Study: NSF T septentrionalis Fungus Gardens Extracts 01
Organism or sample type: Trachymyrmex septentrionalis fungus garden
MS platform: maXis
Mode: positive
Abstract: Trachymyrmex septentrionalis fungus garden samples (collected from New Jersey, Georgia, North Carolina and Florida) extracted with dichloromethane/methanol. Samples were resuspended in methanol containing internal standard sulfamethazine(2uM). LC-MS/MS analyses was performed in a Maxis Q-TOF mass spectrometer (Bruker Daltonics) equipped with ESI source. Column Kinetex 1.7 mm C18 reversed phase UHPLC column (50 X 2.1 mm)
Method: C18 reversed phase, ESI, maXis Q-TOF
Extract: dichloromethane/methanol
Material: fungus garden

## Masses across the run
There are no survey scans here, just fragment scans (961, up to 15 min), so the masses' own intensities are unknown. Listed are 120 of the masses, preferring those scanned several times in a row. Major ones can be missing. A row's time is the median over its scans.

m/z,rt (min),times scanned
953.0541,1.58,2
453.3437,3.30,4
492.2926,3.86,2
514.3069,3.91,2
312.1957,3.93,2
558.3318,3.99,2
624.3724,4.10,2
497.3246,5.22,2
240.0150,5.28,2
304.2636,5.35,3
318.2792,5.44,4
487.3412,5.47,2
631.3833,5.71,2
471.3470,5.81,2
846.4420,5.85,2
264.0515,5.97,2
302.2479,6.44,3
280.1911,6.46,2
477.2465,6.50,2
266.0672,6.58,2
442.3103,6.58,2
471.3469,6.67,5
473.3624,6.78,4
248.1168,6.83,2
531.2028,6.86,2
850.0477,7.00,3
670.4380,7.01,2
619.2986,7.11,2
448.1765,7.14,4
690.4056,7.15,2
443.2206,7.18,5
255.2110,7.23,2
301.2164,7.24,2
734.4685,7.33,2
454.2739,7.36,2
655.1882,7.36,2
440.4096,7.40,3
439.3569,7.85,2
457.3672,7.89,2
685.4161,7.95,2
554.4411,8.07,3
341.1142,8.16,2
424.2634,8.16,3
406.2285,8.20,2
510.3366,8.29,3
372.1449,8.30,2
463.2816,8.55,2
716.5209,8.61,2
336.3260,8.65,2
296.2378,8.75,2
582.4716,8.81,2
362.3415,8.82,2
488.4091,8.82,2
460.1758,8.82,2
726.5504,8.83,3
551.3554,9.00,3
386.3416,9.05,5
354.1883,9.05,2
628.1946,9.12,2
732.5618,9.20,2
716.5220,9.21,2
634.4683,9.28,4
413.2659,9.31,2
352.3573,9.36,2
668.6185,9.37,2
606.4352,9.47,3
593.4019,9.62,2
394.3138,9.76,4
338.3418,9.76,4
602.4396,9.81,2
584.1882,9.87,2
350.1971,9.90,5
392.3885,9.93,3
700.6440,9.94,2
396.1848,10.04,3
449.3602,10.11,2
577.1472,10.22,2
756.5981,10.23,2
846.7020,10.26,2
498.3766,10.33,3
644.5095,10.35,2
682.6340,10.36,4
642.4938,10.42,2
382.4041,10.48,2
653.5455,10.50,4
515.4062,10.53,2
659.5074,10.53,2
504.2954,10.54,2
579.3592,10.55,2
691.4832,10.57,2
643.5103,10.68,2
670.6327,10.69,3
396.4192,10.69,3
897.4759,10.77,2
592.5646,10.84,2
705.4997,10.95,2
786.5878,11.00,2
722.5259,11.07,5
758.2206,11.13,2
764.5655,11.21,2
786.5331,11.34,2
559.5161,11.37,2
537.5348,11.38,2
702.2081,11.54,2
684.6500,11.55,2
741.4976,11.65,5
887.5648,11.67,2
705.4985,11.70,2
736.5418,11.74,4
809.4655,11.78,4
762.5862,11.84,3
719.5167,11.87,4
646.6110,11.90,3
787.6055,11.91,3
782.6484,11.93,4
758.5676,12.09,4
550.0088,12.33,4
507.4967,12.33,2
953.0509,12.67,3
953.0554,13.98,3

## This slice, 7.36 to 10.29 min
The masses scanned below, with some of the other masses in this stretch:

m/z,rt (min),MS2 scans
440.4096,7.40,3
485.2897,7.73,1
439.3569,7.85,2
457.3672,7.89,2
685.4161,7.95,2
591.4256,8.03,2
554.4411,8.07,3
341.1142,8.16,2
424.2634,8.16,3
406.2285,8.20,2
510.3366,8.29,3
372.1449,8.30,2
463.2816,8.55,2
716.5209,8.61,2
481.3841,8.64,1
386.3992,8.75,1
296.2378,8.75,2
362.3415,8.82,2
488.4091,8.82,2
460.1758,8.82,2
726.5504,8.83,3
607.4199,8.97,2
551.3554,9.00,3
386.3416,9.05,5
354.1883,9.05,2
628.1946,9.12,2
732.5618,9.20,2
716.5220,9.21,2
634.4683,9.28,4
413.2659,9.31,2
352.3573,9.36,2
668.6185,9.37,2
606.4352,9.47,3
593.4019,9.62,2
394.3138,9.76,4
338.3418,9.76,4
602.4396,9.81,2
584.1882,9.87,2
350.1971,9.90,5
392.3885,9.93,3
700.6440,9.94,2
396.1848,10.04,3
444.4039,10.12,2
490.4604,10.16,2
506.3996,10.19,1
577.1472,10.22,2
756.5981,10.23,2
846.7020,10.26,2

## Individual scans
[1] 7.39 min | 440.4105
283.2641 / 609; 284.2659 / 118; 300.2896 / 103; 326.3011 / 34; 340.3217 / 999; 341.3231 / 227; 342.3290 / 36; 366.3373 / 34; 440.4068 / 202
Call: Likely formula C27H53NO3 ([M+H]+, ion C27H54NO3+). Confidence 0.94. Class: Fatty Acyls.
Chance of each structure for C27H53NO3 [M+H]+: 21% CCCCCCCCCCCCCCCC(=O)OCCN1C(C)(C)CC(O)CC1(C)C (in silico) | 79% none of these
Fragment ions: 283.2641 = C18H35O2+ | 300.2896 = C18H38NO2+ | 340.3217 = C21H42NO2+ | 440.4068 = C27H54NO3+ (precursor)

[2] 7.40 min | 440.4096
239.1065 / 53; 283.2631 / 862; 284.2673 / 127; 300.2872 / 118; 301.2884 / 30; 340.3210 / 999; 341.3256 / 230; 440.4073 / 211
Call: Likely formula C27H53NO3 ([M+H]+, ion C27H54NO3+). Confidence 0.95. Class: Fatty Acyls.
Chance of each structure for C27H53NO3 [M+H]+: 21% CCCCCCCCCCCCCCCC(=O)OCCN1C(C)(C)CC(O)CC1(C)C (in silico) | 79% none of these
Fragment ions: 283.2631 = C18H35O2+ | 340.3210 = C21H42NO2+ | 440.4073 = C27H54NO3+ (precursor)

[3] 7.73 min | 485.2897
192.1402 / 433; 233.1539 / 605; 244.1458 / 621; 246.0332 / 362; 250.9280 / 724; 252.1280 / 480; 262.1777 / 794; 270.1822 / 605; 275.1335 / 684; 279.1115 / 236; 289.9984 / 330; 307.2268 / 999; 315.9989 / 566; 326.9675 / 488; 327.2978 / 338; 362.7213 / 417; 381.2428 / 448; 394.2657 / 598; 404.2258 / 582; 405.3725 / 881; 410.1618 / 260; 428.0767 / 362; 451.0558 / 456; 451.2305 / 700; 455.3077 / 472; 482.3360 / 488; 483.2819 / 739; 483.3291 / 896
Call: Tentative composition C29H41O6+. Much of the strong signal is not assigned to this ion.

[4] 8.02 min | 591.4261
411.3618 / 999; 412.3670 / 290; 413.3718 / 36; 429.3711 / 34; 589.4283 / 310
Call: Likely formula C35H58O7 ([M+H]+, ion C35H59O7+). Confidence 0.95.
Chance of each structure for C35H58O7 [M+H]+: 47% CCC(CCC(C)C1CCC2C3C(=O)C=C4CC(OC5OC(CO)C(O)C(O)C5O)CCC4(C)C3CCC12C)C(C)C | 53% none of these
Fragment ions: 411.3618 = C29H47O+

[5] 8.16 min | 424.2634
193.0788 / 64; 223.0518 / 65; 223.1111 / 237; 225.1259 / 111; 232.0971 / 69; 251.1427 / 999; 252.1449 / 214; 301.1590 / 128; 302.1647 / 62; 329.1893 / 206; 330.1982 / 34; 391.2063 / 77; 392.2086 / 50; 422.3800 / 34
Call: Likely formula C30H30O ([M+NH4]+, ion C30H34NO+). Confidence 0.92.
Chance of each structure for C30H30O [M+NH4]+: 29% 2,4,6-tris(1-phenylethyl)phenol, CC(c1ccccc1)c1cc(C(C)c2ccccc2)c(O)c(C(C)c2ccccc2)c1 | 8% 2,3,6-tris(1-phenylethyl)phenol, CC(c1ccccc1)c1ccc(C(C)c2ccccc2)c(C(C)c2ccccc2)c1O | 7% 2,4,5-tris(1-phenylethyl)phenol, CC(c1ccccc1)c1cc(C(C)c2ccccc2)c(C(C)c2ccccc2)cc1O | 56% none of these
Fragment ions: 223.1111 = C16H15O+ | 251.1427 = C18H19O+ | 301.1590 = C22H21O+ | 329.1893 = C24H25O+ (loss of C6H9N)

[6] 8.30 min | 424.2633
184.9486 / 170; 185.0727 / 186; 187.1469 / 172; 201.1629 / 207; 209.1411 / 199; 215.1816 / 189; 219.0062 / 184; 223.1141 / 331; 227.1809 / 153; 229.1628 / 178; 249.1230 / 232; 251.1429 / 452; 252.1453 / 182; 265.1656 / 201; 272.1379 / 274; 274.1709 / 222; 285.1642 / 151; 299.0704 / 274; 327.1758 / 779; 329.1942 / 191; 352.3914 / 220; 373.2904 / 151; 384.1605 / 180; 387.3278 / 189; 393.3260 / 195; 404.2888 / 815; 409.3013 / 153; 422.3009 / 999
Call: Composition C30H34NO+; not identified further. A better scan would help confirm this. Much of the strong signal is not assigned to this ion.

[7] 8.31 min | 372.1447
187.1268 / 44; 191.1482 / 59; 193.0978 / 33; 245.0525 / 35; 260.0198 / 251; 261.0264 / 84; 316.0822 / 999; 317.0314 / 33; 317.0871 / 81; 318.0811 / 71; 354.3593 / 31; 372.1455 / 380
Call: Likely formula C21H25NOS2 ([M+H]+, ion C21H26NOS2+). Confidence 0.90.
Chance of each structure for C21H25NOS2 [M+H]+: 19% CC(C)(C)c1cc(Sc2nc3ccccc3s2)cc(C(C)(C)C)c1O (in silico) | 4% CC(C)(C)c1cc(Sc2nc3ccccc3s2)c(O)c(C(C)(C)C)c1 (in silico) | 77% none of these
Fragment ions: 260.0198 = C13H10NOS2+ | 316.0822 = C17H18NOS2+ (loss of C4H8) | 372.1455 = C21H26NOS2+ (precursor)

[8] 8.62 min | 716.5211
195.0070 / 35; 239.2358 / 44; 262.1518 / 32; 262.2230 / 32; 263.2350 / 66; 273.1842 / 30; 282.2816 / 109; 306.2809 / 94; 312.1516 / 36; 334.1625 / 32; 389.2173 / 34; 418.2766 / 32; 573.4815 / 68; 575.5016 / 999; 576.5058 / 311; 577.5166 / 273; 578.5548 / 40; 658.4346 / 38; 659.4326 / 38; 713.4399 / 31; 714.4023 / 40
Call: PE 34:2, C39H74NO8P, [M+H]+; phosphatidylethanolamine by its class-specific fragments.
Fragment ions: 239.2358 = C16H31O+ | 575.5016 = C37H67O4+ | 577.5166 = C37H69O4+

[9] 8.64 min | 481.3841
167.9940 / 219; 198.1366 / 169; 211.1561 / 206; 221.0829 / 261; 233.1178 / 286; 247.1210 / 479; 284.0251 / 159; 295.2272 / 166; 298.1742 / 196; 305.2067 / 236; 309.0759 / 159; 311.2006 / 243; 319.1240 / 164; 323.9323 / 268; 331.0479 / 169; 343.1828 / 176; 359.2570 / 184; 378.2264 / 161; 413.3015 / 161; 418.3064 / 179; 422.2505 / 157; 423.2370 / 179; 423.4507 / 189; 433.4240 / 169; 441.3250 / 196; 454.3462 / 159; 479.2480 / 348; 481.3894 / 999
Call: Tentative composition C27H54NaO5+. This ion alone may not settle the call.

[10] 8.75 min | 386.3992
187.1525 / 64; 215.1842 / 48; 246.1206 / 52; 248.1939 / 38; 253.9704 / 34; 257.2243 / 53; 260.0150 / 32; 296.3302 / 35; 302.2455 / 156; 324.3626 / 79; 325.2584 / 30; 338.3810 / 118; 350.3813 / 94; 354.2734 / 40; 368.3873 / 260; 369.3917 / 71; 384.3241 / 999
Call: Tentative composition C24H52NO2+. Much of the strong signal is not assigned to this ion.

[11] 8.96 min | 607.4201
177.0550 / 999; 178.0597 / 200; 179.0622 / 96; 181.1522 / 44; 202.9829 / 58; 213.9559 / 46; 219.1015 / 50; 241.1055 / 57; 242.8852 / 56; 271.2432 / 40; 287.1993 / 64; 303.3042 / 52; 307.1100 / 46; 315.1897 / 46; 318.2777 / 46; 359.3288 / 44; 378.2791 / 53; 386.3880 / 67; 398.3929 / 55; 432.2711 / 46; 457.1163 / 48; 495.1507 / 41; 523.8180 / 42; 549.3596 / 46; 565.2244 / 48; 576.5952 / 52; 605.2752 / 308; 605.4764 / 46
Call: Composition C35H59O8+; not identified further. Confidence 0.94.
Fragment ions: 177.0550 = C10H9O3+ | 219.1015 = C13H15O3+ | 287.1993 = C19H27O2+ | 303.3042 = C22H39+ | 359.3288 = C25H43O+

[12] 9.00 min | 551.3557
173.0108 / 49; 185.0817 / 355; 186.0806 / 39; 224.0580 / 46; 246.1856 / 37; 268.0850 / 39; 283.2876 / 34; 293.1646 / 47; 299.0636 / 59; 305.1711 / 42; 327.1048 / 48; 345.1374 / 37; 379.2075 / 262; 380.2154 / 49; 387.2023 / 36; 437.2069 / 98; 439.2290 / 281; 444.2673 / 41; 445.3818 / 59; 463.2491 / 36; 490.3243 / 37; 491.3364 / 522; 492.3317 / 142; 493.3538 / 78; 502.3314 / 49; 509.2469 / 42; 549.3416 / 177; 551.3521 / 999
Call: Likely formula C29H52O8 ([M+Na]+, ion C29H52NaO8+). Confidence 0.93.
Fragment ions: 305.1711 = C16H26NaO4+ | 327.1048 = C13H20NaO8+ | 379.2075 = C19H32NaO6+ | 387.2023 = C19H31O8+ | 439.2290 = C21H36NaO8+ | 491.3364 = C29H47O6+ | 493.3538 = C29H49O6+ | 551.3521 = C29H52NaO8+ (precursor)

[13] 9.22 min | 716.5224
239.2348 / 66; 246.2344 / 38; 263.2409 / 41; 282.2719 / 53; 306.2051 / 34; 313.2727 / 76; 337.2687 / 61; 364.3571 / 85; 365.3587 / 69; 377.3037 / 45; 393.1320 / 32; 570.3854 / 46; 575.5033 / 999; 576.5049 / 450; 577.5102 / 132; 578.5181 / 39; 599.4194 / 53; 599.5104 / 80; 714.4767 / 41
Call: Level 3: PE 34:2 | C39H74NO8P | [M+H]+.
Fragment ions: 313.2727 = C19H37O3+ | 364.3571 = C24H46NO+ | 377.3037 = C24H41O3+ | 575.5033 = C37H67O4+ | 599.4194 = C37H60O4P+

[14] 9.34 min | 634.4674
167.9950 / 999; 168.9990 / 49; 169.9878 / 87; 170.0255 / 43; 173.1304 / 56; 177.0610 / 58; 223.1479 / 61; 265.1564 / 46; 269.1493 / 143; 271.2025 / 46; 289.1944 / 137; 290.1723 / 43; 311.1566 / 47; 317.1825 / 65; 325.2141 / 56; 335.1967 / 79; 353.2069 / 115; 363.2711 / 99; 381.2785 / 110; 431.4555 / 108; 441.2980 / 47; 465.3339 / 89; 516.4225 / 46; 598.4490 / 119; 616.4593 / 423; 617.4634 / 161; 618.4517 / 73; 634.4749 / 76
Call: Tentative composition C37H64NO7+. A better scan would help confirm this. Much of the strong signal is not assigned to this ion.

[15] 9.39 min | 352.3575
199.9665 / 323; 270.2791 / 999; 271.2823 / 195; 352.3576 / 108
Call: Likely formula C23H45NO ([M+H]+, ion C23H46NO+). Confidence 0.91.
Chance of each structure for C23H45NO [M+H]+: 25% N-cyclohexylheptadecanamide, CCCCCCCCCCCCCCCCC(=O)NC1CCCCC1 | 4% CCCCCCCCCCCCCCCC(=O)N(C)C1CCCCC1 (in silico) | 71% none of these
Fragment ions: 270.2791 = C17H36NO+ (loss of C6H10) | 352.3576 = C23H46NO+ (precursor)

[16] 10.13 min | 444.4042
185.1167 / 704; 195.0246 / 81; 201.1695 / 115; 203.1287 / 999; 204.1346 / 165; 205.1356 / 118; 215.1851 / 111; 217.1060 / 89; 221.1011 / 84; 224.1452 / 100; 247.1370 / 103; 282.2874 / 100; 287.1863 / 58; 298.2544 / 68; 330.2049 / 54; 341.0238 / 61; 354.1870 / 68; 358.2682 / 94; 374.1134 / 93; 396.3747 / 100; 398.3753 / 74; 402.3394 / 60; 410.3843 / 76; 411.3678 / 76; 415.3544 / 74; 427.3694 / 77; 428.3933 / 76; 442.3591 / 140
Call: Tentative composition C26H54NO4+.

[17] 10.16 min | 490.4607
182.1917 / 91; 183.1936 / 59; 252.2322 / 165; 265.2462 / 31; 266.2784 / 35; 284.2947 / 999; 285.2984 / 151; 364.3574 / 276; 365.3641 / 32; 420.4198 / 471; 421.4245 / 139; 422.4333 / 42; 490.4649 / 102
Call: Tentative composition C32H60NO2+. A better scan would help confirm this. Confidence 0.78.
Fragment ions: 252.2322 = C16H30NO+ | 284.2947 = C18H38NO+ | 364.3574 = C24H46NO+ | 420.4198 = C28H54NO+ (loss of C4H6O) | 422.4333 = C28H56NO+ (loss of C4H4O) | 490.4649 = C32H60NO2+ (precursor)

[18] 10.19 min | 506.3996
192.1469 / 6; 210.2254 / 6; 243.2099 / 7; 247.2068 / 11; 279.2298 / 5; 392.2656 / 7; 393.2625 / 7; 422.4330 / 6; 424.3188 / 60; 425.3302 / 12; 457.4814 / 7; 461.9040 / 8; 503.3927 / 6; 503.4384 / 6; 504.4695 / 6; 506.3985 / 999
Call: Formula candidates: C34H52NO2+, score 0.24. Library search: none.

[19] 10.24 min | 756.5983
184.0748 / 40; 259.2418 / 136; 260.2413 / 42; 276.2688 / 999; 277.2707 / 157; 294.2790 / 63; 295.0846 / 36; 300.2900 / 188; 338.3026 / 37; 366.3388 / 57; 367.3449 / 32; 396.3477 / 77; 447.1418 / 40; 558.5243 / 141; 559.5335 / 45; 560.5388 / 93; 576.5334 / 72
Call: Likely formula C43H81NO9 ([M+H]+, ion C43H82NO9+). Confidence 0.97. Class: Sphingolipids.
Fragment ions: 259.2418 = C19H31+ | 276.2688 = C19H34N+ | 294.2790 = C19H36NO+ | 300.2900 = C18H38NO2+ | 396.3477 = C24H46NO3+ | 558.5243 = C37H68NO2+ | 560.5388 = C37H70NO2+ | 576.5334 = C37H70NO3+

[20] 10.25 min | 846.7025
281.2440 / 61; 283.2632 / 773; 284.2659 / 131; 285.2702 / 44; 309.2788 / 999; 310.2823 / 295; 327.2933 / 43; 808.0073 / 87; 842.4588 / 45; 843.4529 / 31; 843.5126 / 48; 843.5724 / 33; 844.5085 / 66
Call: Likely formula C48H92O10 ([M+NH4]+, ion C48H96NO10+). Confidence 0.87. Class: Glycerolipids.
Chance of each structure for C48H92O10 [M+NH4]+: 22% CCCCCCCCC=CCCCCCCCC(=O)OCCOCCOCCOCCOCCOCCOCCOC(=O)CCCCCCCCCCCCCCC (in silico) | 78% none of these
Fragment ions: 283.2632 = C18H35O2+ | 309.2788 = C20H37O2+

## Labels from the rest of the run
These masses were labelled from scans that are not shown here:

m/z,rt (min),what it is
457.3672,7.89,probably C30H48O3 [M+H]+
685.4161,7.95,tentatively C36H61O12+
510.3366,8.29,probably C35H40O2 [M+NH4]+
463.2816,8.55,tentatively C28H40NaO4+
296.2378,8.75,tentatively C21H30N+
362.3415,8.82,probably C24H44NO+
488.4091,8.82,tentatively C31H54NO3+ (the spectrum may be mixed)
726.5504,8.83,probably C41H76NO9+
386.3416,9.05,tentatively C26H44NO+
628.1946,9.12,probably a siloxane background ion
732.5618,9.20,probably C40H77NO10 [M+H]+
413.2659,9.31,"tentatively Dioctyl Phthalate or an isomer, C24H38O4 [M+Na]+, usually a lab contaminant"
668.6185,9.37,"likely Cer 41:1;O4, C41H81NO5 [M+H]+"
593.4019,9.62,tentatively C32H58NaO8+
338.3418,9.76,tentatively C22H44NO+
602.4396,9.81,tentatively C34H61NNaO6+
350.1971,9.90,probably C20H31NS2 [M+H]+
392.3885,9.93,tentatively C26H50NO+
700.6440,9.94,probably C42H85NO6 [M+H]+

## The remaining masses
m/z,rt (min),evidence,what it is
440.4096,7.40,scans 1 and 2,probably C27H53NO3 [M+H]+
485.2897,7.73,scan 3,tentatively C29H41O6+ (the spectrum may be mixed)
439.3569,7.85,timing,probably [M+H-H2O]+ of the molecule that gives 457.3672 (C30H48O3)
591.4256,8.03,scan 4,probably C35H58O7 [M+H]+
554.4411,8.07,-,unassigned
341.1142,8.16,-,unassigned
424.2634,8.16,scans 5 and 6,probably C30H30O [M+NH4]+
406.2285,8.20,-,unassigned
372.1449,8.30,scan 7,probably C21H25NOS2 [M+H]+
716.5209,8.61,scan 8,"PE 34:2, C39H74NO8P [M+H]+"
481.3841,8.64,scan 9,tentatively C27H54NaO5+
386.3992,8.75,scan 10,tentatively C24H52NO2+ (the spectrum may be mixed)
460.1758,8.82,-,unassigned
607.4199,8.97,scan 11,C35H59O8+
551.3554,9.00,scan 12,probably C29H52O8 [M+Na]+
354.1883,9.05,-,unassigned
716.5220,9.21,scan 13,"PE 34:2, C39H74NO8P [M+H]+"
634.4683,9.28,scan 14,tentatively C37H64NO7+ (the spectrum may be mixed)
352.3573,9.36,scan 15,probably C23H45NO [M+H]+
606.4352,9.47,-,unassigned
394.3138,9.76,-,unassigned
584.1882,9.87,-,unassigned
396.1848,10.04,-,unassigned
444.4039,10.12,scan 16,tentatively C26H54NO4+
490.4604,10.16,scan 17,tentatively C32H60NO2+
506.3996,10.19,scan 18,unassigned
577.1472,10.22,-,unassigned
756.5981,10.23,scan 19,probably C43H81NO9 [M+H]+
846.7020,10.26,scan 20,probably C48H92O10 [M+NH4]+

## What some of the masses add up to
- At 7.89 min, 2 masses probably come from one molecule, C30H48O3: 457.3672 [M+H]+ and 439.3569 [M+H-H2O]+.